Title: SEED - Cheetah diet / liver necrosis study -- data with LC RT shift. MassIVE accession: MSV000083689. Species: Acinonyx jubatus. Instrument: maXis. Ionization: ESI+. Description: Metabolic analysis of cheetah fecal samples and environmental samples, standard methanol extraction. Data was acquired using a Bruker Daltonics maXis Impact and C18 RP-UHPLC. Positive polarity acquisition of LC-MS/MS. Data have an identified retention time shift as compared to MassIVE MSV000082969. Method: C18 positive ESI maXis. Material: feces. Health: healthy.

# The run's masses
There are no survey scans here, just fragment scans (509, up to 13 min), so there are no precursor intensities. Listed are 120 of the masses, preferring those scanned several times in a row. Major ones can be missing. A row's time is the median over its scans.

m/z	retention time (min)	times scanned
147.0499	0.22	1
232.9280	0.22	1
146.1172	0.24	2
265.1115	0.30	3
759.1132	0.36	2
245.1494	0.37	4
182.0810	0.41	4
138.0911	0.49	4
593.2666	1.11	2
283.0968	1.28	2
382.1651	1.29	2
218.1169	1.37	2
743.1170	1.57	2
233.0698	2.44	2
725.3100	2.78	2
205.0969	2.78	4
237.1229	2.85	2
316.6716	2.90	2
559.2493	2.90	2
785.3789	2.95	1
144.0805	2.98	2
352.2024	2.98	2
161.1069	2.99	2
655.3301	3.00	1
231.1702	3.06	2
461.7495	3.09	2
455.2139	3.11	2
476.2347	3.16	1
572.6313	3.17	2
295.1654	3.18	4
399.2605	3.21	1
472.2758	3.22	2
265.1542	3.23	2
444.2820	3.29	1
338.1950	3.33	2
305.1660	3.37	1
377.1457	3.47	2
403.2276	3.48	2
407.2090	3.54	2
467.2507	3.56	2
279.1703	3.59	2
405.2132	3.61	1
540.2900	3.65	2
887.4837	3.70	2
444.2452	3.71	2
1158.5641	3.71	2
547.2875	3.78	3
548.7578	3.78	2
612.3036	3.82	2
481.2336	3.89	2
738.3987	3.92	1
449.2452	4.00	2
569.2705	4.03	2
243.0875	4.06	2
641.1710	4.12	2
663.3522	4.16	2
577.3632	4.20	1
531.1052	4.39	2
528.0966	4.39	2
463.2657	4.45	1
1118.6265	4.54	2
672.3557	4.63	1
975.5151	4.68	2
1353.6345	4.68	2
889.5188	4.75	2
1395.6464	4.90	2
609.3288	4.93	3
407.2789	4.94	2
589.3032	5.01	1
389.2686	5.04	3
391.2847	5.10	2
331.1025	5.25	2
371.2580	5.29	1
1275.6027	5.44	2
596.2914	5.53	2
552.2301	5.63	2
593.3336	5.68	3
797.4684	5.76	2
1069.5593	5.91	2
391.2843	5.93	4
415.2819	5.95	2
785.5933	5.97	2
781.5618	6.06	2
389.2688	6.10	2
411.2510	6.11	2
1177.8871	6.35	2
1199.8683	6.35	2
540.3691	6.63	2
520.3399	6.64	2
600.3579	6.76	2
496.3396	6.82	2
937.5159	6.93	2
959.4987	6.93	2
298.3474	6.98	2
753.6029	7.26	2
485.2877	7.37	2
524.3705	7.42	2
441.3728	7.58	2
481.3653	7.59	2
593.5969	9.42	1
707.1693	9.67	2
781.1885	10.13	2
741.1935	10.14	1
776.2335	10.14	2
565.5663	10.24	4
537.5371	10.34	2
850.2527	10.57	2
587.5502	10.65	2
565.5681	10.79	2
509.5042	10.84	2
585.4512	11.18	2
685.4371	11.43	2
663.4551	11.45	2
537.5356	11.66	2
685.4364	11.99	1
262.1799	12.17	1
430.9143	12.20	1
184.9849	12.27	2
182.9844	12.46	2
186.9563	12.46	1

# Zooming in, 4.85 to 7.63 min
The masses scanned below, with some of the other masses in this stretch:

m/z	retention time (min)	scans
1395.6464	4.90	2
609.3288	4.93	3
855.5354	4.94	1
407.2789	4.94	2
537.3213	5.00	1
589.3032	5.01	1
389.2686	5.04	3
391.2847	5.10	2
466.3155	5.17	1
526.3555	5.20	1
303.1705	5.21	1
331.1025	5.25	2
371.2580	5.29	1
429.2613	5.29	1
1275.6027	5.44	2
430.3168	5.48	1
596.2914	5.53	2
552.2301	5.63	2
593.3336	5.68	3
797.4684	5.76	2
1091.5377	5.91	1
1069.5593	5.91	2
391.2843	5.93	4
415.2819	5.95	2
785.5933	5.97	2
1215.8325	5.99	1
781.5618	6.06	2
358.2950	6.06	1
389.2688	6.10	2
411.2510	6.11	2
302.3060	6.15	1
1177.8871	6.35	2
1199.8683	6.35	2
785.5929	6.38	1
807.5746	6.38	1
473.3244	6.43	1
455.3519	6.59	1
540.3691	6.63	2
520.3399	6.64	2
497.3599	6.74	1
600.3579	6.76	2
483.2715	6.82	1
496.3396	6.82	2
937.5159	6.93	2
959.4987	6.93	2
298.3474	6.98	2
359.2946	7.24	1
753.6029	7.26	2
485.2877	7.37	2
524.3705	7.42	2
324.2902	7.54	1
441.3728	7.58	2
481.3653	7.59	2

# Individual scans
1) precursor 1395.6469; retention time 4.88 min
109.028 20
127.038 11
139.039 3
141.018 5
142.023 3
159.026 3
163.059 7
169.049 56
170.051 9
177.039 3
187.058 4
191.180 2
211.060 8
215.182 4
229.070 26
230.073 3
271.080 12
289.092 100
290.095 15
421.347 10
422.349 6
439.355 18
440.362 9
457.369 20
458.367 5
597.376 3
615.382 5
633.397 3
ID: Low-mass fragments fit 169.049 C8H9O4+, 141.018 C6H5O4+, 127.038 C6H7O3+, 109.028 C6H5O2+.

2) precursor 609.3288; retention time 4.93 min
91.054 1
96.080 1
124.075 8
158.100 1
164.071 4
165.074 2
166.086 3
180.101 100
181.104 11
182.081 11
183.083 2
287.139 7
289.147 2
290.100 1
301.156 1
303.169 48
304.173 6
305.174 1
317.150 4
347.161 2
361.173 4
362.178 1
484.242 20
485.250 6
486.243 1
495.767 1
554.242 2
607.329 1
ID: C33H45N4O7+; most likely C33H44N4O7 as [M+H]+. No structure assigned. Confidence 0.86.
Peak assignments: 484.242 C26H34N3O6+ | 317.150 C17H21N2O4+ | 303.169 C17H23N2O3+ | 287.139 C16H19N2O3+ | 182.081 C9H12NO3+ | 180.101 C10H14NO2+ | 164.071 C9H10NO2+ | 124.075 C7H10NO+

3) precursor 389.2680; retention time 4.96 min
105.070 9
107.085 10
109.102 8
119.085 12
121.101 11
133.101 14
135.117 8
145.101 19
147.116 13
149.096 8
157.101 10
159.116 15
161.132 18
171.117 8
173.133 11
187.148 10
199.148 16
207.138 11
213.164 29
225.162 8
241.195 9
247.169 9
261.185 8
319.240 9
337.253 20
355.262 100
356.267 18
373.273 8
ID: Composition C24H37O4+; not identified further. Confidence 1.00.
Peak assignments: 261.185 C17H25O2+ | 247.169 C16H23O2+ | 241.195 C18H25+ | 213.164 C16H21+ | 207.138 C13H19O2+ | 199.148 C15H19+ | 187.148 C14H19+ | 173.133 C13H17+ | 171.117 C13H15+ | 161.132 C12H17+ | 159.116 C12H15+ | 157.101 C12H13+ | 149.096 C10H13O+ | 147.116 C11H15+ | 145.101 C11H13+ | 135.117 C10H15+ | 133.101 C10H13+ | 121.101 C9H13+ | 119.085 C9H11+ | 107.085 C8H11+ | 105.070 C8H9+

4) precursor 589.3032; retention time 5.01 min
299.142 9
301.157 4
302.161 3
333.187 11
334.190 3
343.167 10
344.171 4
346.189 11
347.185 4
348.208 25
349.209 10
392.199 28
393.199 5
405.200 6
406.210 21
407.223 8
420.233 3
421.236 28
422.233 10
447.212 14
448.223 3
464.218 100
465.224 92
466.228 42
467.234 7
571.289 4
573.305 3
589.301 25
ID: C33H41N4O6+; most likely C33H40N4O6 as [M+H]+. No structure assigned. Confidence 0.87.
Structure candidates for C33H40N4O6 [M+H]+, most likely first: CC=C1C(=CC2=NC(=Cc3[nH]c(CC4NC(=O)C(CC)=C4C)c(C)c3CCC(=O)O)C(CCC(=O)O)=C2C)NC(=O)C1C (in silico), p=0.13 | something else, p=0.87
Peak assignments: 589.301 precursor | 571.289 C33H39N4O5+ | 465.224 C26H31N3O5+• | 464.218 C26H30N3O5+ | 422.233 C26H32NO4+ | 421.236 C27H33O4+ | 407.223 C27H27N4+ | 406.210 C21H30N2O6+• | 348.208 C24H28O2+• | 346.189 C19H26N2O4+• | 343.167 C22H21N3O+• | 299.142 C22H19O+

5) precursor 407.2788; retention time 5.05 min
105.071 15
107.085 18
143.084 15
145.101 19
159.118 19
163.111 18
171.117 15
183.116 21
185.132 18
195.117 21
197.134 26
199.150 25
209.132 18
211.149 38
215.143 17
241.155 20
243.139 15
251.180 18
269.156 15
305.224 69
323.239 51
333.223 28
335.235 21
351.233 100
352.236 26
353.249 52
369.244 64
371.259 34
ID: Composition C24H39O5+; not identified further. A better scan would help confirm this.

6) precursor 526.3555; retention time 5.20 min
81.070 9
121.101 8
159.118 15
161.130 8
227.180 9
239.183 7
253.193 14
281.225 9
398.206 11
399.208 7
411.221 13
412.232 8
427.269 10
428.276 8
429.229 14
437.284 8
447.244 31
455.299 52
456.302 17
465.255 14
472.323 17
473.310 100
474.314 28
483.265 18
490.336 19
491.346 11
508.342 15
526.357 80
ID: Ion formula probably C29H52NO5S+. A better scan would help confirm this.

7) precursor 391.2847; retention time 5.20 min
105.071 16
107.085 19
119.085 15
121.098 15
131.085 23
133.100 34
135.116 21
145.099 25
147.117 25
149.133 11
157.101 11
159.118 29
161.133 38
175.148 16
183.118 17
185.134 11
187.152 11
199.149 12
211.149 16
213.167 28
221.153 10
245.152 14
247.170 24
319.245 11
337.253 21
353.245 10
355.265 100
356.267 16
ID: Composition C24H39O4+; not identified further. A better scan would help confirm this.

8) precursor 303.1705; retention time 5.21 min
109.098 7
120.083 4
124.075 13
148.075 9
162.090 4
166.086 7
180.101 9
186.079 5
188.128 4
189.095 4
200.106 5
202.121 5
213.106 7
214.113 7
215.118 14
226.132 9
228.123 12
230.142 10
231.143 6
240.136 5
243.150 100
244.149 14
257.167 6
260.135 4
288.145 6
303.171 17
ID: Composition C17H23N2O3+; not identified further.

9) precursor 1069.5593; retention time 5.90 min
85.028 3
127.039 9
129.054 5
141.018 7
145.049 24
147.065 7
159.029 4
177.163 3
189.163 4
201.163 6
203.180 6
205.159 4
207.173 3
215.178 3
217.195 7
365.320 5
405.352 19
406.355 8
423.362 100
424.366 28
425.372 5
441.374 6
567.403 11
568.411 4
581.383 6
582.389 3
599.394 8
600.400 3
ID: Likely Soyasaponin bg, CC1=C(O)C(=O)CC(OC2CC(C)(C)CC3C4=CCC5C6(C)CCC(OC7OC(C(=O)O)C(O)C(O)C7OC7OC(CO)C(O)C(O)C7OC7OC(C)C(O)C(O)C7O)C(C)(CO)C6CCC5(C)C4(C)CCC23C)O1 or a close isomer (C54H84O21, [M+H]+). Confidence 0.72.
Peak assignments: 599.394 C36H55O7+ | 423.362 C30H47O+ | 405.352 C30H45+ | 365.320 C27H41+ | 217.195 C16H25+ | 205.159 C14H21O+ | 203.180 C15H23+ | 201.163 C15H21+ | 189.163 C14H21+ | 159.029 C6H7O5+ | 147.065 C6H11O4+ | 145.049 C6H9O4+ | 141.018 C6H5O4+ | 129.054 C6H9O3+ | 127.039 C6H7O3+

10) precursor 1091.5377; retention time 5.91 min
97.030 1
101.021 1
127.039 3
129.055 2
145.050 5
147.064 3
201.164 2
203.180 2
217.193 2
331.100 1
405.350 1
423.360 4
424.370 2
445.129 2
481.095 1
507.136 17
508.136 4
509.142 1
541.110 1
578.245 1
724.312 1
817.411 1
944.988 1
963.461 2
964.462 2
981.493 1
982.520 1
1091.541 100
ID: Elutes with scan 9, and together they fit one molecule, C54H84O21, as [M+H]+ there and [M+Na]+ here. [M+Na]+ of C54H84O21; a weak lead is Soyasaponin bg, CC1=C(O)C(=O)CC(OC2CC(C)(C)CC3C4=CCC5C6(C)CCC(OC7OC(C(=O)O)C(O)C(O)C7OC7OC(CO)C(O)C(O)C7OC7OC(C)C(O)C(O)C7O)C(C)(CO)C6CCC5(C)C4(C)CCC23C)O1 or something close to it. Confidence 0.69. Likely class: Prenol lipids.
Peak assignments: 1091.541 precursor | 445.129 C26H21O7+ | 423.360 C28H48NaO+ | 405.350 C30H45+ | 331.100 C12H20NaO9+ | 203.180 C15H23+ | 201.164 C15H21+ | 147.064 C6H11O4+ | 145.050 C6H9O4+ | 129.055 C6H9O3+ | 127.039 C6H7O3+ | 101.021 C2H6NaO3+

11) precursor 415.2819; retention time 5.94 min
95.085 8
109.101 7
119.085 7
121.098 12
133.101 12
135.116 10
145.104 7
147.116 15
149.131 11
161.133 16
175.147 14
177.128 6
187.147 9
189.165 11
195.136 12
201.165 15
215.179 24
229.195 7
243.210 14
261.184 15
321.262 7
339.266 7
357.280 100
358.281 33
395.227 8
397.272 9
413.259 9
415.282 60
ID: Composition C24H40NaO4+; not identified further.

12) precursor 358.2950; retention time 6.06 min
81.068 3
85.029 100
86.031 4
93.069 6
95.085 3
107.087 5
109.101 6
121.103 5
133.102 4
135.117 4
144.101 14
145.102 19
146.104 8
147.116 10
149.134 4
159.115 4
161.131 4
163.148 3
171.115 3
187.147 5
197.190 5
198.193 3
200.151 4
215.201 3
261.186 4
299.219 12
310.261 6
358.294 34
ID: Composition C20H40NO4+; not identified further. Confidence 0.96. Likely class: Fatty Acyls.
Peak assignments: 358.294 precursor | 197.190 C13H25O+ | 187.147 C14H19+ | 147.116 C11H15+ | 145.102 C11H13+ | 144.101 C7H14NO2+ | 135.117 C10H15+ | 133.102 C10H13+ | 109.101 C8H13+ | 93.069 C7H9+ | 85.029 C4H5O2+

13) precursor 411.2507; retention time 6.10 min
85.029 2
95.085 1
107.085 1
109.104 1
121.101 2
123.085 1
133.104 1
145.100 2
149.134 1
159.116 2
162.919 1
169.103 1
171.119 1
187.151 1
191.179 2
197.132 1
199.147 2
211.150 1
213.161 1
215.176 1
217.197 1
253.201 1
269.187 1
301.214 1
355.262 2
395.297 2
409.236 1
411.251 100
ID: Ion formula probably C24H36NaO4+. Confidence 0.82.
Structure candidates for C24H36O4 [M+Na]+, most likely first: 7alpha-hydroxy-3-oxochol-4-en-24-oate, CC(CCC(=O)O)C1CCC2C3C(O)CC4=CC(=O)CCC4(C)C3CCC12C, p=0.09 | 3beta-Hydroxy-7-oxochol-5-en-24-oic Acid, CC(CCC(=O)O)C1CCC2C3C(=O)C=C4CC(O)CCC4(C)C3CCC12C, p=0.03 | 3alpha,12alpha-Dihydroxy-5beta-chola-7,14-dien-24-oic Acid, CC(CCC(=O)O)C1CC=C2C3=CCC4CC(O)CCC4(C)C3CC(O)C21C, p=0.03 | something else, p=0.85
Peak assignments: 411.251 precursor | 301.214 C18H30NaO2+ | 269.187 C17H26NaO+ | 199.147 C15H19+ | 197.132 C15H17+ | 191.179 C14H23+ | 159.116 C12H15+ | 121.101 C9H13+ | 107.085 C8H11+ | 95.085 C7H11+ | 85.029 C4H5O2+

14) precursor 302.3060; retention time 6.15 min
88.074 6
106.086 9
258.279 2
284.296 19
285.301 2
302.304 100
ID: Composition C18H40NO2+; not identified further.

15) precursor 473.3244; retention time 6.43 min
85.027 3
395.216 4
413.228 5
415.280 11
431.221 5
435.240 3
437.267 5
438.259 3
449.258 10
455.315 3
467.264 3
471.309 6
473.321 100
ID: Composition C27H46NaO5+; not identified further. A better scan would help confirm this.

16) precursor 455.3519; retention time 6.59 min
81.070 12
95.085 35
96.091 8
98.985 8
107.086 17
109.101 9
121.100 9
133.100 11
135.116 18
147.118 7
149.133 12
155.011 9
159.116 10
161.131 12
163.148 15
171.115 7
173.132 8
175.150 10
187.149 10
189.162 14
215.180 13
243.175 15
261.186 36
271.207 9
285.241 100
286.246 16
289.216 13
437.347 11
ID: Composition C30H47O3+; not identified further. Confidence 0.99. Likely class: Prenol lipids.
Structure candidates, most likely first: Betulonic acid, C=C(C)C1CCC2(C(=O)O)CCC3(C)C(CCC4C5(C)CCC(=O)C(C)(C)C5CCC43C)C12 as [M+H]+, p=0.07 | Maslinic acid, CC1(C)CCC2(C(=O)O)CCC3(C)C(=CCC4C5(C)CC(O)C(O)C(C)(C)C5CCC43C)C2C1 as [M+H-H2O]+, p=0.07 | 3alpha-hydroxyolean-11,13(18)-dien-28-oic acid, CC1(C)CCC2(C(=O)O)CCC3(C)C(=C2C1)C=CC1C2(C)CCC(O)C(C)(C)C2CCC13C as [M+H]+, p=0.05 | 3-Hydroxy-11-ursen-28,13-olide, CC1CCC23CCC4(C)C5(C)CCC6C(C)(C)C(O)CCC6(C)C5C=CC4(OC2=O)C3C1C as [M+H]+, p=0.05 | glycyrrhetaldehyde, CC1(C=O)CCC2(C)CCC3(C)C(=CC(=O)C4C5(C)CCC(O)C(C)(C)C5CCC43C)C2C1 as [M+H]+, p=0.04 | something else, p=0.72
Peak assignments: 289.216 C19H29O2+ | 261.186 C17H25O2+ | 215.180 C16H23+ | 187.149 C14H19+ | 173.132 C13H17+ | 163.148 C12H19+ | 161.131 C12H17+ | 159.116 C12H15+ | 149.133 C11H17+ | 135.116 C10H15+ | 121.100 C9H13+ | 109.101 C8H13+ | 107.086 C8H11+ | 95.085 C7H11+ | 81.070 C6H9+

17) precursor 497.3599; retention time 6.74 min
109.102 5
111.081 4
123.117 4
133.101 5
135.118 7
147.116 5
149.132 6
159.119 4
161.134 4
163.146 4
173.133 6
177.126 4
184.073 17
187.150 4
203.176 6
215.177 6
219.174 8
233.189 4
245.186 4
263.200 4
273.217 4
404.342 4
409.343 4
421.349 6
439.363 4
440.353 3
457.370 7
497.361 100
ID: Low-mass fragments fit 149.132 C11H17+, 133.101 C10H13+, 123.117 C9H15+.

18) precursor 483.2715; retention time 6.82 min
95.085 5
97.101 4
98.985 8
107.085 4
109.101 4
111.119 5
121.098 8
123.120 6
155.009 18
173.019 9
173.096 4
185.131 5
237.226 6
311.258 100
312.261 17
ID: C22H44O9P+; most likely C22H43O9P as [M+H]+. No structure assigned. A better scan would help confirm this. Confidence 0.92.
Peak assignments: 311.258 C19H35O3+ | 173.096 C12H13O+ | 155.009 C3H8O5P+ | 109.101 C8H13+ | 107.085 C8H11+ | 98.985 H4O4P+ | 97.101 C7H13+ | 95.085 C7H11+

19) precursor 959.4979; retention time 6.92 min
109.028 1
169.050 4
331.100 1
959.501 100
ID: C49H76NaO17+; most likely C49H76O17 as [M+Na]+. No structure assigned. Another ion of the same compound would help confirm this. Confidence 0.89.
Peak assignments: 959.501 precursor | 331.100 C12H20NaO9+ | 169.050 C8H9O4+ | 109.028 C6H5O2+

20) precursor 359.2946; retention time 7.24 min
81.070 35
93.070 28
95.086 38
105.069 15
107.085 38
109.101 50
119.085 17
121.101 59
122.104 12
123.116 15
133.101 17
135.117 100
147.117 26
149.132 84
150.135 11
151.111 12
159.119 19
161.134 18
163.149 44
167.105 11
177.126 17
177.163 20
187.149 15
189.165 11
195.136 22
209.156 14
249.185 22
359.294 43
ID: [M+H-H2O]+ of C24H40O3; best candidate, uncertain: Lithocholic acid, CC(CCC(=O)O)C1CCC2C3CCC4CC(O)CCC4(C)C3CCC12C. Confidence 0.60. Likely class: Steroids and steroid derivatives.
Structure candidates for C24H40O3 [M+H-H2O]+, most likely first: Lithocholic acid, CC(CCC(=O)O)C1CCC2C3CCC4CC(O)CCC4(C)C3CCC12C, p=0.60 | CC(CCC(=O)O)C1CCC2C3CCC4CCCC(O)C4(C)C3CCC12C, p=0.04 | 7alpha-Hydroxy-5beta-cholan-24-oic Acid, CC(CCC(=O)O)C1CCC2C3C(O)CC4CCCCC4(C)C3CCC12C, p=0.03 | something else, p=0.33
Peak assignments: 359.294 precursor | 249.185 C16H25O2+ | 177.163 C13H21+ | 149.132 C11H17+ | 147.117 C11H15+ | 135.117 C10H15+ | 133.101 C10H13+ | 123.116 C9H15+ | 121.101 C9H13+ | 119.085 C9H11+ | 109.101 C8H13+ | 107.085 C8H11+ | 105.069 C8H9+ | 95.086 C7H11+ | 93.070 C7H9+ | 81.070 C6H9+

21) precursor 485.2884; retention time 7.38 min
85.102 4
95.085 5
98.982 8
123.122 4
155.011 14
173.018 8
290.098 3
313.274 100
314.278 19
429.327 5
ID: A weak lead: LPG 16:0, C22H45O9P, [M+H]+. A better scan would help confirm this. Confidence 0.53.
Peak assignments: 313.274 C19H37O3+ | 95.085 C7H11+

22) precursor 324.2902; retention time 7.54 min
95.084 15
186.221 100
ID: Ion formula probably C20H38NO2+. Confidence 0.63.
Peak assignments: 186.221 C12H28N+

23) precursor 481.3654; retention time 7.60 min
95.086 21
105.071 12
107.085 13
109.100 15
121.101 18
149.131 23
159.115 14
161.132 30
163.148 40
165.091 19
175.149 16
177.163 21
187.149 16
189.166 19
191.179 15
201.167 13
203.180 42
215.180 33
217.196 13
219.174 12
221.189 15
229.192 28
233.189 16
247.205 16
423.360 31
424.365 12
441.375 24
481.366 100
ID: C30H50NaO3+; most likely C30H50O3 as [M+Na]+. No structure assigned. Confidence 0.85.
Peak assignments: 481.366 precursor | 423.360 C28H48NaO+ | 247.205 C17H27O+ | 233.189 C16H25O+ | 221.189 C15H25O+ | 219.174 C15H23O+ | 191.179 C14H23+ | 187.149 C14H19+ | 177.163 C13H21+ | 175.149 C13H19+ | 165.091 C10H13O2+ | 163.148 C12H19+ | 161.132 C12H17+ | 121.101 C9H13+ | 107.085 C8H11+ | 95.086 C7H11+

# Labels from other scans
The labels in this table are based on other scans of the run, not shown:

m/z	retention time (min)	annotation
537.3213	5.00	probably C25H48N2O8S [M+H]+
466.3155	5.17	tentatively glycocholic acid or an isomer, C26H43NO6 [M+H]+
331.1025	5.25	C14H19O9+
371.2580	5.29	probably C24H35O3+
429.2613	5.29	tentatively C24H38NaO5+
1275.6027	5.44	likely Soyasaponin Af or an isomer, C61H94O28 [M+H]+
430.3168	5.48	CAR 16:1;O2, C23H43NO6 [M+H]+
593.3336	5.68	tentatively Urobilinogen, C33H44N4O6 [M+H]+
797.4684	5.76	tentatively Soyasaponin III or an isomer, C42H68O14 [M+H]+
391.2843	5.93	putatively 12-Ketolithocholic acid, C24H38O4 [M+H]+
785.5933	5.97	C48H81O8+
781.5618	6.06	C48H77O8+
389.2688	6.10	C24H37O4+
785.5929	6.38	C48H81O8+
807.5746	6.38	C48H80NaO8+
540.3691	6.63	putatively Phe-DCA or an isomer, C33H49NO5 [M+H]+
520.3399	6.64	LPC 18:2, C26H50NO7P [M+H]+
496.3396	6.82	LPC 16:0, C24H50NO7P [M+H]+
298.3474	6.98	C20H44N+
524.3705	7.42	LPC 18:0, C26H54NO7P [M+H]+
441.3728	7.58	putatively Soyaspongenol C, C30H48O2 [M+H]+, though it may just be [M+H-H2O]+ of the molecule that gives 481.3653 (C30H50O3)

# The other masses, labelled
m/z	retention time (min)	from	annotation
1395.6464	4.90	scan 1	unknown
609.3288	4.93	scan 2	probably C33H44N4O7 [M+H]+
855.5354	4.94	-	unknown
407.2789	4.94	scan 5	probably C24H39O5+
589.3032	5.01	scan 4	probably C33H40N4O6 [M+H]+
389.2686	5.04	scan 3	C24H37O4+
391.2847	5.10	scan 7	probably C24H39O4+
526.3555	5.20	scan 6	tentatively C29H52NO5S+
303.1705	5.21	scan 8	probably C17H23N2O3+
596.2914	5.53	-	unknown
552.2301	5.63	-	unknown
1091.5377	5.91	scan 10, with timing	probably [M+Na]+ of the molecule that gives 1069.5593 (likely Soyasaponin bg or an isomer)
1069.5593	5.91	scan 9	likely Soyasaponin bg or an isomer, C54H84O21 [M+H]+
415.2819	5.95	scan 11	probably C24H40NaO4+
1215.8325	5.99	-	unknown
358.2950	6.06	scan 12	C20H40NO4+
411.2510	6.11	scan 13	tentatively C24H36NaO4+
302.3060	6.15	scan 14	probably C18H40NO2+
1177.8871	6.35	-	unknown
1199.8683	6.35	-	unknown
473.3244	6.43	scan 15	probably C27H46NaO5+
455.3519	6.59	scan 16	C30H47O3+
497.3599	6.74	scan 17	unknown
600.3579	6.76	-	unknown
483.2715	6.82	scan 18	probably C22H43O9P [M+H]+
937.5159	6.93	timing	probably [M+H]+ of the molecule that gives 959.4987 (C49H76O17)
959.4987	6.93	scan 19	probably C49H76O17 [M+Na]+
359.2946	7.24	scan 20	tentatively Lithocholic acid, C24H40O3 [M+H-H2O]+
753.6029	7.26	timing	probably [2M+H]+ of the molecule that gives 359.2946 (tentatively Lithocholic acid)
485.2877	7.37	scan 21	tentatively LPG 16:0, C22H45O9P [M+H]+
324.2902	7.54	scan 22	tentatively C20H38NO2+
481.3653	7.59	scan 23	probably C30H50O3 [M+Na]+

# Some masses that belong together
- At 5.91 min, 2 masses probably come from one molecule, likely Soyasaponin bg or an isomer (C54H84O21): 1069.5593 [M+H]+ and 1091.5377 [M+Na]+.
- At 6.93 min, 2 masses probably come from one molecule, C49H76O17: 959.4987 [M+Na]+ and 937.5159 [M+H]+.
- At 7.24 min, 2 masses probably come from one molecule, tentatively Lithocholic acid (C24H40O3): 359.2946 [M+H-H2O]+ and 753.6029 [2M+H]+.